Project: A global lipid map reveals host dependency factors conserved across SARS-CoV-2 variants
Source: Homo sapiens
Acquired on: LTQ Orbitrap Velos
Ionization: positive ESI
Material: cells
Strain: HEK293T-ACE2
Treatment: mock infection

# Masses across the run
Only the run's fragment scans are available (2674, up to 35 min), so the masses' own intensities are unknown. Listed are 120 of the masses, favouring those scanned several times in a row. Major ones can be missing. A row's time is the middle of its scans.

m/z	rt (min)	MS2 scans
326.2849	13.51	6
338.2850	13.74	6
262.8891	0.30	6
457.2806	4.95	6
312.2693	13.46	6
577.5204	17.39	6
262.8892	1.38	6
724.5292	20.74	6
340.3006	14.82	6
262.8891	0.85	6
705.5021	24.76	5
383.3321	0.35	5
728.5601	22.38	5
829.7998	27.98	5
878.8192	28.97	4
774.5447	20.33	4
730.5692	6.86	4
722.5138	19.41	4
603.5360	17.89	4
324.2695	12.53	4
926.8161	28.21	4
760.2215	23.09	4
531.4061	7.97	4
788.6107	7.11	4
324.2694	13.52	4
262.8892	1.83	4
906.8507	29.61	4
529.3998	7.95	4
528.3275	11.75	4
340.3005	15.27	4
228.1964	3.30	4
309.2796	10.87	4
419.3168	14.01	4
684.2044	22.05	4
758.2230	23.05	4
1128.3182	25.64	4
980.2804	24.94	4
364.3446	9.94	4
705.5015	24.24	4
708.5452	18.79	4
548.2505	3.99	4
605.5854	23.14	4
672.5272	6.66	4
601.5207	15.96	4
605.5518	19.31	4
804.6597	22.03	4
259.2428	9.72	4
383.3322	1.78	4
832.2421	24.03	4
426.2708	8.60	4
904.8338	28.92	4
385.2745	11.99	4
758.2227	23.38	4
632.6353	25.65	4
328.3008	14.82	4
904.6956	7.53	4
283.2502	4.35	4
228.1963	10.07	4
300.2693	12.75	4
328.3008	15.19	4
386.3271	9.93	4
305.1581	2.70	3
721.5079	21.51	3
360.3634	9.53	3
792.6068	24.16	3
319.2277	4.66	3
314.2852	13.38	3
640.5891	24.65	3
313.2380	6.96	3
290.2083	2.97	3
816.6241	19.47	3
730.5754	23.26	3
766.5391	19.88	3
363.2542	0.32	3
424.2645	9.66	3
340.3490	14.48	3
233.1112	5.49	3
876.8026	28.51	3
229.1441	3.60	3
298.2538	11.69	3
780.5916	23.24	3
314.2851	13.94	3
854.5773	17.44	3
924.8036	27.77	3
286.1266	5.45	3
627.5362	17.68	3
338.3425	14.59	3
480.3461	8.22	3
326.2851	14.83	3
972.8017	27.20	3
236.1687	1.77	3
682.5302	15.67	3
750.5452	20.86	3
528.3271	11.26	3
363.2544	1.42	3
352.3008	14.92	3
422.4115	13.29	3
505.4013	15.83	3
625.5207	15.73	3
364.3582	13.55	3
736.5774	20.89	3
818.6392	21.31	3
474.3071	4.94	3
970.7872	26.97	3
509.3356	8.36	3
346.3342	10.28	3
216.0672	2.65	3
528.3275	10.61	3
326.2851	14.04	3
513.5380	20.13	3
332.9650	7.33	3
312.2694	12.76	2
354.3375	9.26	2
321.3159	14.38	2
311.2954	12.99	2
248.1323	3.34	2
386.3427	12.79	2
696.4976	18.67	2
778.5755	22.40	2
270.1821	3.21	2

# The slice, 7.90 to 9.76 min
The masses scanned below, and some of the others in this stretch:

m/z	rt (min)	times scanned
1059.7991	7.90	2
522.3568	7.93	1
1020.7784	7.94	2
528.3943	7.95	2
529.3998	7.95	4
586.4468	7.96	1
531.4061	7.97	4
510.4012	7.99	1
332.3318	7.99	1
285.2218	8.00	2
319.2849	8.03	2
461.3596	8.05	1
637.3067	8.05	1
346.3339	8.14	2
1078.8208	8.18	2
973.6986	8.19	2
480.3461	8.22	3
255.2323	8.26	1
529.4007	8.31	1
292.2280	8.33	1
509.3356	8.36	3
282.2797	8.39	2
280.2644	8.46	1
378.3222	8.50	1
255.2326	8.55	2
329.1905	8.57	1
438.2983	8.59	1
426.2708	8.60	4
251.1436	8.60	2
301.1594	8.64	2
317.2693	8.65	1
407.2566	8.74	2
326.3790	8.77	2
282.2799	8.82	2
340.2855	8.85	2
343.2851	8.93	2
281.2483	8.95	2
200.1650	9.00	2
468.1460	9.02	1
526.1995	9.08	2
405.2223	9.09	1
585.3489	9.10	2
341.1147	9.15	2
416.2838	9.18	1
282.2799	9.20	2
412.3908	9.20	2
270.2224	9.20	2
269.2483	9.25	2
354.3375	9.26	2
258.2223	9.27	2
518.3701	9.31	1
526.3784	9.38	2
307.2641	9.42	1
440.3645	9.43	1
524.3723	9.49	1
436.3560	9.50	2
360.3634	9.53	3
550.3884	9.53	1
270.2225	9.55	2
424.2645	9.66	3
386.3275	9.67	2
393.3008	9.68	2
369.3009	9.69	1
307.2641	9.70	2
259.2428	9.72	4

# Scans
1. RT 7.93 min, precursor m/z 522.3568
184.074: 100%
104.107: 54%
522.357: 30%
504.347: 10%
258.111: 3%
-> Level 3: LPC 18:1 | C26H52NO7P | [M+H]+.
Peak formulas, by exact mass:
- 522.357: C26H53NO7P+ precursor
- 504.347: C26H51NO6P+
- 184.074: C5H15NO4P+
- 104.107: C5H14NO+

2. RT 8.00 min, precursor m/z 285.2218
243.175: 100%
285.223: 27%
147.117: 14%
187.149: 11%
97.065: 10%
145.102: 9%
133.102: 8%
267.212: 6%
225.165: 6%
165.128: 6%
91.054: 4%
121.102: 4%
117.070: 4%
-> Ion formula C20H29O+; adduct and structure open. Confidence 0.99.
Peak formulas, by exact mass:
- 285.223: C20H29O+ precursor
- 267.212: C20H27+
- 243.175: C17H23O+
- 225.165: C17H21+
- 187.149: C14H19+
- 165.128: C11H17O+
- 147.117: C11H15+
- 145.102: C11H13+
- 133.102: C10H13+
- 97.065: C6H9O+

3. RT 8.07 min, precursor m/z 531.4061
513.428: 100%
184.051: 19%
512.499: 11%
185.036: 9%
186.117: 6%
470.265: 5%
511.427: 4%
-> Ion formula probably C33H55O5+. A better scan would help confirm this. Much of the strong signal is not assigned to this ion.

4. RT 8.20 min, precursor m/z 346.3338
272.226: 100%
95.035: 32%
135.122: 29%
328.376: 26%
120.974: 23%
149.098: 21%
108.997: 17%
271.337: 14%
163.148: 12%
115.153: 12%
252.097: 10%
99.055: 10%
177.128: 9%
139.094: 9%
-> Fragments with one fitting formula: 99.055 C4H7N2O+, 95.035 C3H3N4+. Formula: undetermined. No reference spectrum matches.

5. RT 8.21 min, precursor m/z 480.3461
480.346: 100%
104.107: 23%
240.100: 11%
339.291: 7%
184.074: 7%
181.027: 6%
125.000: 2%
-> Likely formula C24H50NO6P ([M+H]+, ion C24H51NO6P+). Confidence 0.94. Class: Glycerophospholipids.
Peak formulas, by exact mass:
- 480.346: C24H51NO6P+ precursor
- 339.291: C21H39O3+
- 240.100: C8H19NO5P+
- 184.074: C5H15NO4P+
- 181.027: C5H10O5P+
- 125.000: C2H6O4P+
- 104.107: C5H14NO+

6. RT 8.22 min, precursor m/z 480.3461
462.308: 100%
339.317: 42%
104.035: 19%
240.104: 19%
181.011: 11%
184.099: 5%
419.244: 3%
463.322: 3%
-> Ion formula probably C24H51NO6P+. A better scan would help confirm this.

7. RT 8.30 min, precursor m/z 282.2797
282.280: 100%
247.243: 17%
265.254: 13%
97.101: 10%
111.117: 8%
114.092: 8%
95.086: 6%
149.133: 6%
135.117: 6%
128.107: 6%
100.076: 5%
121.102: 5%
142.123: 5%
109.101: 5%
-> C18H35NO, seen as [M+H]+: FA 18:1 amide.
Peak formulas, by exact mass:
- 282.280: C18H36NO+ precursor
- 265.254: C18H33O+
- 247.243: C18H31+
- 149.133: C11H17+
- 142.123: C8H16NO+
- 135.117: C10H15+
- 128.107: C7H14NO+
- 121.102: C9H13+
- 114.092: C6H12NO+
- 111.117: C8H15+
- 109.101: C8H13+
- 100.076: C5H10NO+
- 97.101: C7H13+
- 95.086: C7H11+

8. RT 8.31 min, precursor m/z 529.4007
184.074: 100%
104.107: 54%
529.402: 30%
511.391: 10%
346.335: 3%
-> Level 4: C32H53N2O4+.
Peak formulas, by exact mass:
- 529.402: C32H53N2O4+ precursor
- 511.391: C32H51N2O3+
- 104.107: C5H14NO+

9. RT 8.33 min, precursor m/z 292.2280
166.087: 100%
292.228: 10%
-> Likely formula C18H29NO2 ([M+H]+, ion C18H30NO2+). Confidence 0.78.
Peak formulas, by exact mass:
- 292.228: C18H30NO2+ precursor
- 166.087: C9H12NO2+

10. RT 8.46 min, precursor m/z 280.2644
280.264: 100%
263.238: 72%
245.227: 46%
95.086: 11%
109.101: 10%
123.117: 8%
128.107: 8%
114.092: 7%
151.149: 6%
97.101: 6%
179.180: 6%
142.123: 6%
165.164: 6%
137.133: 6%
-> Probably FA 18:2 amide, C18H33NO, as [M+H]+. Confidence 0.73.
Peak formulas, by exact mass:
- 280.264: C18H34NO+ precursor
- 263.238: C18H31O+
- 245.227: C18H29+
- 179.180: C13H23+
- 165.164: C12H21+
- 151.149: C11H19+
- 142.123: C8H16NO+
- 137.133: C10H17+
- 128.107: C7H14NO+
- 123.117: C9H15+
- 114.092: C6H12NO+
- 109.101: C8H13+
- 97.101: C7H13+
- 95.086: C7H11+

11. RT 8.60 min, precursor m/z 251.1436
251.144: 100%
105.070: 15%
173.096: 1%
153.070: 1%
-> Ion formula C18H19O+; adduct and structure open. Confidence 0.98.
Peak formulas, by exact mass:
- 251.144: C18H19O+ precursor
- 173.096: C12H13O+
- 153.070: C12H9+
- 105.070: C8H9+

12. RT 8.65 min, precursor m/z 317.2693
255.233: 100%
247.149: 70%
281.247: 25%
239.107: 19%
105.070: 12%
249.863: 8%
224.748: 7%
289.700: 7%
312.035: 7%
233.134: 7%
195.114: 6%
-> Likely formula C18H36O4 ([M+H]+, ion C18H37O4+). Confidence 0.97.
Ranked candidates for C18H36O4 [M+H]+:
- 2-(2-hydroxyethoxy)ethyl tetradecanoate, CCCCCCCCCCCCCC(=O)OCCOCCO (0.27)
- other (0.73)
Peak formulas, by exact mass:
- 281.247: C18H33O2+
- 255.233: C16H31O2+
- 105.070: C8H9+

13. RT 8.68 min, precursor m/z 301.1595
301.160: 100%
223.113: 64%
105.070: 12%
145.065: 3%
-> Ion formula C22H21O+; adduct and structure open. Confidence 0.97.
Peak formulas, by exact mass:
- 301.160: C22H21O+ precursor
- 223.113: C16H15O+
- 145.065: C10H9O+
- 105.070: C8H9+

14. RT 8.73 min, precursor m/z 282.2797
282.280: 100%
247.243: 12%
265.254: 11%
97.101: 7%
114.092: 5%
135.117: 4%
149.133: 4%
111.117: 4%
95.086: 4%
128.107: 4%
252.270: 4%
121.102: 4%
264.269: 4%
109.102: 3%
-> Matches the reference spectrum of FA 18:1 amide: C18H35NO, ion [M+H]+.
Peak formulas, by exact mass:
- 282.280: C18H36NO+ precursor
- 265.254: C18H33O+
- 247.243: C18H31+
- 149.133: C11H17+
- 135.117: C10H15+
- 128.107: C7H14NO+
- 121.102: C9H13+
- 114.092: C6H12NO+
- 111.117: C8H15+
- 109.102: C8H13+
- 97.101: C7H13+
- 95.086: C7H11+

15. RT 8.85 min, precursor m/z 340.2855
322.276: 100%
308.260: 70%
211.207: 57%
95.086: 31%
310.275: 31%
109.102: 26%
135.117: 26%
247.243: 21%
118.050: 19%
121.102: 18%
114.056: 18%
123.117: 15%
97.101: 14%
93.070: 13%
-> Ion formula C20H38NO3+; adduct and structure open. Confidence 0.99.
Peak formulas, by exact mass:
- 322.276: C20H36NO2+
- 310.275: C19H36NO2+
- 308.260: C19H34NO2+
- 247.243: C18H31+
- 211.207: C14H27O+
- 135.117: C10H15+
- 123.117: C9H15+
- 121.102: C9H13+
- 118.050: C4H8NO3+
- 114.056: C5H8NO2+
- 109.102: C8H13+
- 97.101: C7H13+
- 95.086: C7H11+
- 93.070: C7H9+

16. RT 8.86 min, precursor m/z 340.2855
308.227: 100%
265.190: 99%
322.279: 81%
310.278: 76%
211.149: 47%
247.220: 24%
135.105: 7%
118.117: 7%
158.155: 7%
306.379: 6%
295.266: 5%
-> Ion formula probably C20H38NO3+. Much of the strong signal is not assigned to this ion.

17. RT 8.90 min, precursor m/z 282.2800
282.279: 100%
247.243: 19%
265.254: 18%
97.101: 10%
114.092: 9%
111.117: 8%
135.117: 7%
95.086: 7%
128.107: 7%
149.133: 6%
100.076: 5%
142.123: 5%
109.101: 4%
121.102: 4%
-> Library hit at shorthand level: FA 18:1 amide | C18H35NO | [M+H]+. Compound class: fatty acid amide.
Peak formulas, by exact mass:
- 282.279: C18H36NO+ precursor
- 265.254: C18H33O+
- 247.243: C18H31+
- 149.133: C11H17+
- 142.123: C8H16NO+
- 135.117: C10H15+
- 128.107: C7H14NO+
- 121.102: C9H13+
- 114.092: C6H12NO+
- 111.117: C8H15+
- 109.101: C8H13+
- 100.076: C5H10NO+
- 97.101: C7H13+
- 95.086: C7H11+

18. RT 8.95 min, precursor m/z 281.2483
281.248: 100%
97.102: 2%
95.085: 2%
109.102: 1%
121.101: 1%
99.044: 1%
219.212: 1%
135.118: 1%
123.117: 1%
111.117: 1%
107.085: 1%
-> Ion formula C18H33O2+; adduct and structure open. Confidence 0.99.
Peak formulas, by exact mass:
- 281.248: C18H33O2+ precursor
- 219.212: C16H27+
- 135.118: C10H15+
- 123.117: C9H15+
- 121.101: C9H13+
- 111.117: C8H15+
- 109.102: C8H13+
- 107.085: C8H11+
- 99.044: C5H7O2+
- 97.102: C7H13+
- 95.085: C7H11+

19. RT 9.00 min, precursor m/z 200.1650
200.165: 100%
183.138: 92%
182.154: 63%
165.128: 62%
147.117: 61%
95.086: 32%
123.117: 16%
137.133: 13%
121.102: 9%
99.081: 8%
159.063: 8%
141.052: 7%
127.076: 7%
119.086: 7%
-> Ion formula C11H22NO2+; adduct and structure open. Confidence 0.97.
Peak formulas, by exact mass:
- 200.165: C11H22NO2+ precursor
- 183.138: C11H19O2+
- 182.154: C11H20NO+
- 165.128: C11H17O+
- 147.117: C11H15+
- 137.133: C10H17+
- 127.076: C7H11O2+
- 123.117: C9H15+
- 121.102: C9H13+
- 119.086: C9H11+
- 99.081: C6H11O+
- 95.086: C7H11+

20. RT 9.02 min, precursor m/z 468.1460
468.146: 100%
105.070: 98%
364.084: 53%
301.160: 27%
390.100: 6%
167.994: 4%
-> Ion formula probably C29H26NOS2+. Confidence 0.60.
Peak formulas, by exact mass:
- 468.146: C29H26NOS2+ precursor
- 390.100: C23H20NOS2+
- 364.084: C21H18NOS2+
- 301.160: C22H21O+
- 167.994: C7H6NS2+
- 105.070: C8H9+

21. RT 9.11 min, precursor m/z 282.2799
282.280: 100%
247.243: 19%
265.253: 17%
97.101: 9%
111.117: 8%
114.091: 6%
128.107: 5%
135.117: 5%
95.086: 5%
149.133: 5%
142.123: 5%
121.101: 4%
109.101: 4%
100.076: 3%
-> FA 18:1 amide, C18H35NO, [M+H]+ (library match). The chain is known only by its carbons and double bonds. Compound class: fatty acid amide.
Peak formulas, by exact mass:
- 282.280: C18H36NO+ precursor
- 265.253: C18H33O+
- 247.243: C18H31+
- 149.133: C11H17+
- 142.123: C8H16NO+
- 135.117: C10H15+
- 128.107: C7H14NO+
- 121.101: C9H13+
- 114.091: C6H12NO+
- 111.117: C8H15+
- 109.101: C8H13+
- 100.076: C5H10NO+
- 97.101: C7H13+
- 95.086: C7H11+

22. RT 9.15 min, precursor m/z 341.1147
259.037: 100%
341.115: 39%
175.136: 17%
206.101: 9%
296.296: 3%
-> Likely formula C19H20N2S2 ([M+H]+, ion C19H21N2S2+). Confidence 0.98. Class: Benzothiazoles.
Ranked candidates for C19H20N2S2 [M+H]+:
- c1ccc2sc(Sc3ccc(NC4CCCCC4)cc3)nc2c1 (in silico) (0.16)
- other (0.84)
Peak formulas, by exact mass:
- 341.115: C19H21N2S2+ precursor
- 259.037: C13H11N2S2+
- 206.101: C12H16NS+
- 175.136: C12H17N+•

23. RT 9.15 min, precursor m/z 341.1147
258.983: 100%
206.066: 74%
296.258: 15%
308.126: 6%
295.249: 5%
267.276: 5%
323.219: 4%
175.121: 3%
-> Ion formula C19H21N2S2+; adduct and structure open. A better scan would help confirm this. Much of the strong signal is not assigned to this ion.

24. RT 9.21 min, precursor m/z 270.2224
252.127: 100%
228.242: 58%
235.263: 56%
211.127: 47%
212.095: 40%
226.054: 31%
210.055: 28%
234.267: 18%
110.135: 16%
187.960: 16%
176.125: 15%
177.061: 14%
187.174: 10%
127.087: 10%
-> Formula: undetermined. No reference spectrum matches.

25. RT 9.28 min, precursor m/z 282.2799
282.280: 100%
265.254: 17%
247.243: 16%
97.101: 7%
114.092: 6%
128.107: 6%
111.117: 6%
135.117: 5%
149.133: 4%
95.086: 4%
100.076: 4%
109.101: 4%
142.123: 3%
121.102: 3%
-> [M+H]+ of FA 18:1 amide, C18H35NO; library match, given at the level the spectrum supports. Class: fatty acid amide.
Peak formulas, by exact mass:
- 282.280: C18H36NO+ precursor
- 265.254: C18H33O+
- 247.243: C18H31+
- 149.133: C11H17+
- 142.123: C8H16NO+
- 135.117: C10H15+
- 128.107: C7H14NO+
- 121.102: C9H13+
- 114.092: C6H12NO+
- 111.117: C8H15+
- 109.101: C8H13+
- 100.076: C5H10NO+
- 97.101: C7H13+
- 95.086: C7H11+

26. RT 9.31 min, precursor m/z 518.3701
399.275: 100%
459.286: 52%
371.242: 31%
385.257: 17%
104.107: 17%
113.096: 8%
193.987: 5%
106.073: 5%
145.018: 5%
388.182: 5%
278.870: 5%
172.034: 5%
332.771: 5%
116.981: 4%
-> Fragments with one fitting formula: 113.096 C7H13O+, 104.107 C5H14NO+. Commonly read as 104.107 (choline), though other structures fit. Formula: undetermined. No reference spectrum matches.

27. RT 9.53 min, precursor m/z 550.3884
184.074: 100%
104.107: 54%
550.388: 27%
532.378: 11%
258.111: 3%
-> [M+H]+ of LPC 20:1, C28H56NO7P (rule-based lipid annotation). Double-bond position and branching are not determined.
Peak formulas, by exact mass:
- 550.388: C28H57NO7P+ precursor
- 532.378: C28H55NO6P+
- 184.074: C5H15NO4P+
- 104.107: C5H14NO+

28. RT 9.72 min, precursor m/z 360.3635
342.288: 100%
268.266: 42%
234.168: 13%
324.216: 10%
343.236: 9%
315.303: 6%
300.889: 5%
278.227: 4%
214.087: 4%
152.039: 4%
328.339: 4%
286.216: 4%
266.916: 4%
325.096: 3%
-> Ion formula probably C25H46N+. A better scan would help confirm this. Much of the strong signal is not assigned to this ion.

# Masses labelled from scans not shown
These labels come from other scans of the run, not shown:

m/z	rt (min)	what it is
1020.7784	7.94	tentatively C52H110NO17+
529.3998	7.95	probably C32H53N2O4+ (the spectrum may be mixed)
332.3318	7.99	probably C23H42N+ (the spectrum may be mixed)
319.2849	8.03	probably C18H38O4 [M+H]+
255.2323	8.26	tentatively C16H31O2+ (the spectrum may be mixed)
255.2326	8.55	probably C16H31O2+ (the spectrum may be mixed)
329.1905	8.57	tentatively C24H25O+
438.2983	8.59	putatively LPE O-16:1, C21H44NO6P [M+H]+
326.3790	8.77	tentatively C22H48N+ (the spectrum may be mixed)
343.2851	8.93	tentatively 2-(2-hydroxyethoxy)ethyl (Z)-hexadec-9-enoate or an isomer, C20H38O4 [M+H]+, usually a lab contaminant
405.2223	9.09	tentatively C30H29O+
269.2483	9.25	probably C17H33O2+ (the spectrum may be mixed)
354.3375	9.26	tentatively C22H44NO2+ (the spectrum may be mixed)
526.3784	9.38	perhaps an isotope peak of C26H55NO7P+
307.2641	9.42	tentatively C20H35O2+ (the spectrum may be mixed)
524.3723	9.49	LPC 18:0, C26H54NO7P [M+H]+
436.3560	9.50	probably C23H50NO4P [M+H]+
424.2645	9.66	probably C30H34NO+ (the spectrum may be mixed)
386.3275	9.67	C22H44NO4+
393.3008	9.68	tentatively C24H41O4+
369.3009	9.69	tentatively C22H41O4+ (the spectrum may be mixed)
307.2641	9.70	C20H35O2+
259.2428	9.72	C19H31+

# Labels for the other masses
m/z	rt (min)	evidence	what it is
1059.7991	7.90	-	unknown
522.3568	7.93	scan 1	LPC 18:1, C26H52NO7P [M+H]+
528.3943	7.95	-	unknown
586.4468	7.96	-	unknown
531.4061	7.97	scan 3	tentatively C33H55O5+ (the spectrum may be mixed)
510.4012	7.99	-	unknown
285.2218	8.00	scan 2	C20H29O+
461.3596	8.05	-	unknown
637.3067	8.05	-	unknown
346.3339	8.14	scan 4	unknown
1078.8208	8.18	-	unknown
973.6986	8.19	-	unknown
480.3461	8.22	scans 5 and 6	probably C24H50NO6P [M+H]+
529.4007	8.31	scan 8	C32H53N2O4+
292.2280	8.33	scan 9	probably C18H29NO2 [M+H]+
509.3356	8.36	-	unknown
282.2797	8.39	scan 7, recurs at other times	putatively FA 18:1 amide, C18H35NO [M+H]+, usually a lab contaminant (perhaps background, or a peak's tail)
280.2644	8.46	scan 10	likely FA 18:2 amide, C18H33NO [M+H]+
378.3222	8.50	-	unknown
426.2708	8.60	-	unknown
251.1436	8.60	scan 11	C18H19O+
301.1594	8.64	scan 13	C22H21O+
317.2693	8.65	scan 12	probably C18H36O4 [M+H]+
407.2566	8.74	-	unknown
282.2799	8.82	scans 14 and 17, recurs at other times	putatively FA 18:1 amide, C18H35NO [M+H]+, usually a lab contaminant (perhaps background, or a peak's tail)
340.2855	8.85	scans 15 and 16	C20H38NO3+
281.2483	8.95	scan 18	C18H33O2+
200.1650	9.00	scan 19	C11H22NO2+
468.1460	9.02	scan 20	tentatively C29H26NOS2+
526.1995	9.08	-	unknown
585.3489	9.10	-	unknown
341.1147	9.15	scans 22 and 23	probably C19H20N2S2 [M+H]+
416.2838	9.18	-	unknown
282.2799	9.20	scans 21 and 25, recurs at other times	putatively FA 18:1 amide, C18H35NO [M+H]+, usually a lab contaminant (perhaps background, or a peak's tail)
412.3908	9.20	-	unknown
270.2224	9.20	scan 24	unknown
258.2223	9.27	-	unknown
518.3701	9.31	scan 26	unknown
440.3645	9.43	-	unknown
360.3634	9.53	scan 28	tentatively C25H46N+ (the spectrum may be mixed)
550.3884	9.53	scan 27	LPC 20:1, C28H56NO7P [M+H]+
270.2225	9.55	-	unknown